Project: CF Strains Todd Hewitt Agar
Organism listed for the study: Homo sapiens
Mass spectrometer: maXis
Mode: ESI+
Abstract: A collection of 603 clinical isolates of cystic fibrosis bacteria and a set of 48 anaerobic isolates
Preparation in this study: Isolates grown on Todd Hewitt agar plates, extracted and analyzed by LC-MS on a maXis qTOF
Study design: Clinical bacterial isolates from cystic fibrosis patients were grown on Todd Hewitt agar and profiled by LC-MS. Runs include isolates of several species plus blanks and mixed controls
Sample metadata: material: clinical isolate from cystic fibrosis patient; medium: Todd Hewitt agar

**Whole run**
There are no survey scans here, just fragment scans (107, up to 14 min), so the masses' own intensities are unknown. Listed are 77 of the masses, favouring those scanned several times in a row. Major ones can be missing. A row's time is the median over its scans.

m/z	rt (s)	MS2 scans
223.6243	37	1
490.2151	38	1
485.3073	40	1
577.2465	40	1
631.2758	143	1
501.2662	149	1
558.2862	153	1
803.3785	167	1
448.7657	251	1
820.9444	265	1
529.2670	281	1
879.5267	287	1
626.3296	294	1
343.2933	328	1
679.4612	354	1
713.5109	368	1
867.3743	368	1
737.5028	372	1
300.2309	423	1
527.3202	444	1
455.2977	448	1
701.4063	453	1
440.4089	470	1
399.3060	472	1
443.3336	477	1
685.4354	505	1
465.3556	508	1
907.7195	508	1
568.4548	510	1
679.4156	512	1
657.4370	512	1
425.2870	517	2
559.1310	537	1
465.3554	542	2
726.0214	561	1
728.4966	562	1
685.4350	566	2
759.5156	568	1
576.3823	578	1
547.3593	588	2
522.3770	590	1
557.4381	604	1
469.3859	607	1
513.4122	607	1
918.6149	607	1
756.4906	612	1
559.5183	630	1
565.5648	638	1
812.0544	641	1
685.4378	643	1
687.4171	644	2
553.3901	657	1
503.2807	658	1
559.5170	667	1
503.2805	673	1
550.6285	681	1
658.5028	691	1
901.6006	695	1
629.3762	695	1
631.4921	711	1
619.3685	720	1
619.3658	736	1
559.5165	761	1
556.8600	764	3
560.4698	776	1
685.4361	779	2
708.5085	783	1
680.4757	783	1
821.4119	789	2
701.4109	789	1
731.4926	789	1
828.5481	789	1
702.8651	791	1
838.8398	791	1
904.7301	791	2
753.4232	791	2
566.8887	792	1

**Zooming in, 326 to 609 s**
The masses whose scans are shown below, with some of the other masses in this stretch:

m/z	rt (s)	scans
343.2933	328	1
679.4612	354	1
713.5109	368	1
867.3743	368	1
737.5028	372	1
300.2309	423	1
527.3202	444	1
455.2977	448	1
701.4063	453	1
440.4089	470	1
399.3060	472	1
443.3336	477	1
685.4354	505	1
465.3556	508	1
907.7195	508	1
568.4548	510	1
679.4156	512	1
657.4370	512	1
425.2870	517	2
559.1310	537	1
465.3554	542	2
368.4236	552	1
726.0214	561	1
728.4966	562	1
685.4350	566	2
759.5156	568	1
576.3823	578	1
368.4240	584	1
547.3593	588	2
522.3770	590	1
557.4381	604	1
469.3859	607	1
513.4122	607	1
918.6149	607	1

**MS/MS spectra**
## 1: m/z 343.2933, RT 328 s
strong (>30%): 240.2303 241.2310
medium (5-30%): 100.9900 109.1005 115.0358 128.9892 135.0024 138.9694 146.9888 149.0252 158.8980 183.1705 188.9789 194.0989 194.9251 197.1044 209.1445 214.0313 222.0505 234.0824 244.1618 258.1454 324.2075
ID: Tentative composition C19H39N2O3+. Estimated probability 0.60.
Annotated peaks:
- 109.1005 C8H13+
- 240.2303 C15H30NO+ (C4H9NO2 lost)

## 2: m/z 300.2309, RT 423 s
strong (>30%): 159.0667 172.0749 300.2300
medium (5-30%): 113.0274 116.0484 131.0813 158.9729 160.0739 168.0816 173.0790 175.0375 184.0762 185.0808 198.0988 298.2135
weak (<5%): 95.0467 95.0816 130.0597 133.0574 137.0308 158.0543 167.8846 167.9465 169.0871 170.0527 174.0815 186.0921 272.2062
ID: Tentatively 2-Undecyl-4(1H)-quinolinone, CCCCCCCCCCCc1cc(=O)c2ccccc2[nH]1 or a related isomer (C20H29NO, [M+H]+). Estimated probability 0.63. Likely class: Quinolines and derivatives.
Annotated peaks:
- 116.0484 C8H6N+ (C12H24O lost)
- 160.0739 C10H10NO+ (C10H20 lost)
- 172.0749 C11H10NO+ (C9H20 lost)
- 186.0921 C12H12NO+ (C8H18 lost)
- 300.2300 C20H30NO+ (precursor)

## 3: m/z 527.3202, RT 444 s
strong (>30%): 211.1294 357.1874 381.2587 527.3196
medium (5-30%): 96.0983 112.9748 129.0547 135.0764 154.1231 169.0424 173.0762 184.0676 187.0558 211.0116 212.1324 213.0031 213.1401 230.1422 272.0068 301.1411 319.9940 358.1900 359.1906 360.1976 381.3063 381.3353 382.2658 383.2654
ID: [M+Na]+ of C26H48O9; probably Rha-C10-C10, CCCCCCCC(CC(=O)O)OC(=O)CC(CCCCCCC)OC1OC(C)C(O)C(O)C1O or a near isomer. Estimated probability 0.76. Likely class: Fatty Acyls. A better scan would help confirm this.
Annotated peaks:
- 129.0547 C6H9O3+
- 135.0764 C7H12NaO+
- 187.0558 C6H12NaO5+
- 211.1294 C10H20NaO3+
- 381.2587 C20H38NaO5+ (C6H10O4 lost)
- 383.2654 C18H39O8+ (C8H9NaO lost)
- 527.3196 C26H48NaO9+ (precursor)

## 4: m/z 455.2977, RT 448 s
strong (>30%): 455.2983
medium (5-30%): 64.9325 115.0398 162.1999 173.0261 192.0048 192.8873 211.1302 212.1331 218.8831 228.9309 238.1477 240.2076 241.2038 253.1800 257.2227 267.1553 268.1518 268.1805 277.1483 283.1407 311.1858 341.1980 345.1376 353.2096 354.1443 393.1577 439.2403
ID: Tentative composition C23H44NaO7+. A better scan would help confirm this.

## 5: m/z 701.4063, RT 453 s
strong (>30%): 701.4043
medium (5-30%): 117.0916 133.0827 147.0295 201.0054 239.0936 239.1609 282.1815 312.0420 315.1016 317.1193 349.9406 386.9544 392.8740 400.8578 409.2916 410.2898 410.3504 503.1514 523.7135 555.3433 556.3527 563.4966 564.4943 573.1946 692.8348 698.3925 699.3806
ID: Tentative composition C34H62NaO13+. A better scan would help confirm this.

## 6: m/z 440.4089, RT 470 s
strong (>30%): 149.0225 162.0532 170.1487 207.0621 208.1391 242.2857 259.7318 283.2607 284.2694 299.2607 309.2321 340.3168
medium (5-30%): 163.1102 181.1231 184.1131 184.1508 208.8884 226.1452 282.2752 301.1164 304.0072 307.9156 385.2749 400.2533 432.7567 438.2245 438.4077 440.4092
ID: Tentative composition C27H54NO3+. A better scan would help confirm this. Some main peaks are unassigned, so the spectrum may be mixed.

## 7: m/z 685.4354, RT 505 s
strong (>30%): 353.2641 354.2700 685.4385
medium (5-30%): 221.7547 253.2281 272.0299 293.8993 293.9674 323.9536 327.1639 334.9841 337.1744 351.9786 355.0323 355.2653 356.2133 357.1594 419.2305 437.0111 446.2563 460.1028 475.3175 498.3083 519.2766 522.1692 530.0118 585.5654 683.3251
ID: Ion formula C42H63NaO4P+; adduct and structure open. This ion alone may not settle the call.

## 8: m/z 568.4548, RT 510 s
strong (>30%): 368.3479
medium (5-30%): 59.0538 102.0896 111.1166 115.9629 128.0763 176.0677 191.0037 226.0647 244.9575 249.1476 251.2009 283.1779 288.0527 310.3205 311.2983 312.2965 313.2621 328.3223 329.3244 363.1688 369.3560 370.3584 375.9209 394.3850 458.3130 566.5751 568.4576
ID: Tentative composition C33H62NO6+. A better scan would help confirm this.

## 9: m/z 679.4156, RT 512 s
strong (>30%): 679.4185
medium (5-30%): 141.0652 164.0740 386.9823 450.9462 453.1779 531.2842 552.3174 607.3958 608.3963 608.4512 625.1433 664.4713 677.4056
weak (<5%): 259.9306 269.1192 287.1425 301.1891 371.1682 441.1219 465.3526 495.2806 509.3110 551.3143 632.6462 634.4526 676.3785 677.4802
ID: Tentative composition C39H60NaO8+. This ion alone may not settle the call.

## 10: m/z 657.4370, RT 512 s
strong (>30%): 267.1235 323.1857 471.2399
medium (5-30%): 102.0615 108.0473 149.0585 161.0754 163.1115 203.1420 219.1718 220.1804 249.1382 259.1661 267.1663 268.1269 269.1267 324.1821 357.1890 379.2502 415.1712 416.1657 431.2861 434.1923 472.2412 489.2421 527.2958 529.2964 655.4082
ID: Ion C39H61O8+, likely [M+H]+ of C39H60O8; structure open. A better scan would help confirm this. Estimated probability 0.70.
Candidates for C39H60O8 [M+H]+, with the chance of each:
- CC(C)(C)c1cc(CCC(=O)OCC(CO)(CO)COC(=O)CCc2cc(C(C)(C)C)c(O)c(C(C)(C)C)c2)cc(C(C)(C)C)c1O, p=0.24
- CC(C)(C)c1cc(CCC(=O)OCC(C)(COC(=O)CCc2cc(C(C)(C)C)c(O)c(C(C)(C)C)c2)C(O)O)cc(C(C)(C)C)c1O, p=0.07
- CC(C)(C)c1cc(CCC(=O)OCOCCCOCOC(=O)CCc2cc(C(C)(C)C)c(O)c(C(C)(C)C)c2)cc(C(C)(C)C)c1O, p=0.03
- something else, p=0.66
Annotated peaks:
- 149.0585 C9H9O2+
- 163.1115 C11H15O+
- 203.1420 C14H19O+
- 219.1718 C15H23O+
- 267.1235 C14H19O5+
- 323.1857 C18H27O5+
- 357.1890 C18H29O7+
- 415.1712 C23H27O7+
- 471.2399 C27H35O7+ (C12H26O lost)
- 527.2958 C31H43O7+ (C8H18O lost)

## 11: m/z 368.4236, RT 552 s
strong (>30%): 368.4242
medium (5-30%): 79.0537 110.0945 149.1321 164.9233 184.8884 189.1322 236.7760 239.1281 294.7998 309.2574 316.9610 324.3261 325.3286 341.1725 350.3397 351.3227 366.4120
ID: Tentative composition C25H54N+. A better scan would help confirm this.

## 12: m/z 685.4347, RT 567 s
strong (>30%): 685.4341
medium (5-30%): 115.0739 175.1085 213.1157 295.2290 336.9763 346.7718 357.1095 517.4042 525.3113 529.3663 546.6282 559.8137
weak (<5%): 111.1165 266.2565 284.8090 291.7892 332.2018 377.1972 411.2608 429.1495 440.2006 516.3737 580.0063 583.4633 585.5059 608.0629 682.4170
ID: Tentative composition C42H63NaO4P+. This ion alone may not settle the call.

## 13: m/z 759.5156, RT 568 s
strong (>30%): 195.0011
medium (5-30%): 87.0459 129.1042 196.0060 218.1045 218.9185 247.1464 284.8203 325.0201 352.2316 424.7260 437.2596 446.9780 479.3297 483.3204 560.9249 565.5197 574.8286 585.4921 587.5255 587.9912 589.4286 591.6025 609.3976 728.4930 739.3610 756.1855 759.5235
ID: Ion C39H77NaO10P+, likely [M+Na]+ of C39H77O10P; structure open. Estimated probability 0.75. Likely class: Glycerophospholipids.
Annotated peaks:
- 195.0011 C3H9NaO6P+
- 437.2596 C19H43NaO7P+
- 479.3297 C26H48NaO6+
- 483.3204 C25H49NaO5P+
- 565.5197 C36H69O4+ (C3H8NaO6P lost)
- 585.4921 C33H71NaO4P+ (C6H6O6 lost)

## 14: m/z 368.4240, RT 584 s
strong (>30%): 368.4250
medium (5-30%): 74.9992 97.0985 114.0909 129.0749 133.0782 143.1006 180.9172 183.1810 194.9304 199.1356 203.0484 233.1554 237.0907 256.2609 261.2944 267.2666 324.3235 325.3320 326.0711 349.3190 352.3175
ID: Tentative composition C25H54N+. A better scan would help confirm this. Some main peaks are unassigned, so the spectrum may be mixed.

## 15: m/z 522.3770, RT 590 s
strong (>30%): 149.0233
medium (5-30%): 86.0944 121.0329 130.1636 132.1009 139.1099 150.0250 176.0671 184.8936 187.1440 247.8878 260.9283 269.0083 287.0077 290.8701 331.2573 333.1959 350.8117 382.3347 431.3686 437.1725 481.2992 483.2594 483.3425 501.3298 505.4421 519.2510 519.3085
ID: Tentative composition C30H52NO6+. A better scan would help confirm this. Some main peaks are unassigned, so the spectrum may be mixed.

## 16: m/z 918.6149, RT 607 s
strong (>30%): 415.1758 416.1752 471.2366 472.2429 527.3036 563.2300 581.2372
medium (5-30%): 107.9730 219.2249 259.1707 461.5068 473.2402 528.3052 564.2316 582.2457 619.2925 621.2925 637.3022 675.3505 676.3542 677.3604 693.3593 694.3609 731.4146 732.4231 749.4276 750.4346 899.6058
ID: Tentative composition C56H85O10+. What was isolated is the M+1 isotope of that ion. Estimated probability 0.65.

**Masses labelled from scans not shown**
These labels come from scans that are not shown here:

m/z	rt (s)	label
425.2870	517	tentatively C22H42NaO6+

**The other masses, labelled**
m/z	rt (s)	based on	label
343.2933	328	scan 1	tentatively C19H39N2O3+
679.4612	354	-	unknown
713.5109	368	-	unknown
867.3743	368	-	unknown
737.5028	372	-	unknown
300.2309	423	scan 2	tentatively 2-Undecyl-4(1H)-quinolinone or an isomer, C20H29NO [M+H]+
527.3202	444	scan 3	likely Rha-C10-C10 or an isomer, C26H48O9 [M+Na]+
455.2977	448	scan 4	tentatively C23H44NaO7+
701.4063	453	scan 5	tentatively C34H62NaO13+
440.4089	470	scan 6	tentatively C27H54NO3+ (the spectrum may be mixed)
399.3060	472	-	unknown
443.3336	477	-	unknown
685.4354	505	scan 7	probably C42H63NaO4P+
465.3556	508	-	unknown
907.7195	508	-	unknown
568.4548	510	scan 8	tentatively C33H62NO6+
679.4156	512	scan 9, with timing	probably [M+Na]+ of the molecule that gives 657.4370 (C39H60O8)
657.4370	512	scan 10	probably C39H60O8 [M+H]+
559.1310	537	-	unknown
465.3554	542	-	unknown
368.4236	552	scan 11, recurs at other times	tentatively C25H54N+ (perhaps background, or a peak's tail)
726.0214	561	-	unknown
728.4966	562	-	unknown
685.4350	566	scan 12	tentatively C42H63NaO4P+
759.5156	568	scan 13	probably C39H77O10P [M+Na]+
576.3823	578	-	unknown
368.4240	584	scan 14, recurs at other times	tentatively C25H54N+ (the spectrum may be mixed) (perhaps background, or a peak's tail)
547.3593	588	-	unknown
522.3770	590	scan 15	tentatively C30H52NO6+ (the spectrum may be mixed)
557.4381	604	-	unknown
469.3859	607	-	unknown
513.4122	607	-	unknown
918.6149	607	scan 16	perhaps an isotope peak of C56H85O10+

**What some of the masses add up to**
- At 512 s, 2 masses probably come from one molecule, C39H60O8: 657.4370 [M+H]+ and 679.4156 [M+Na]+.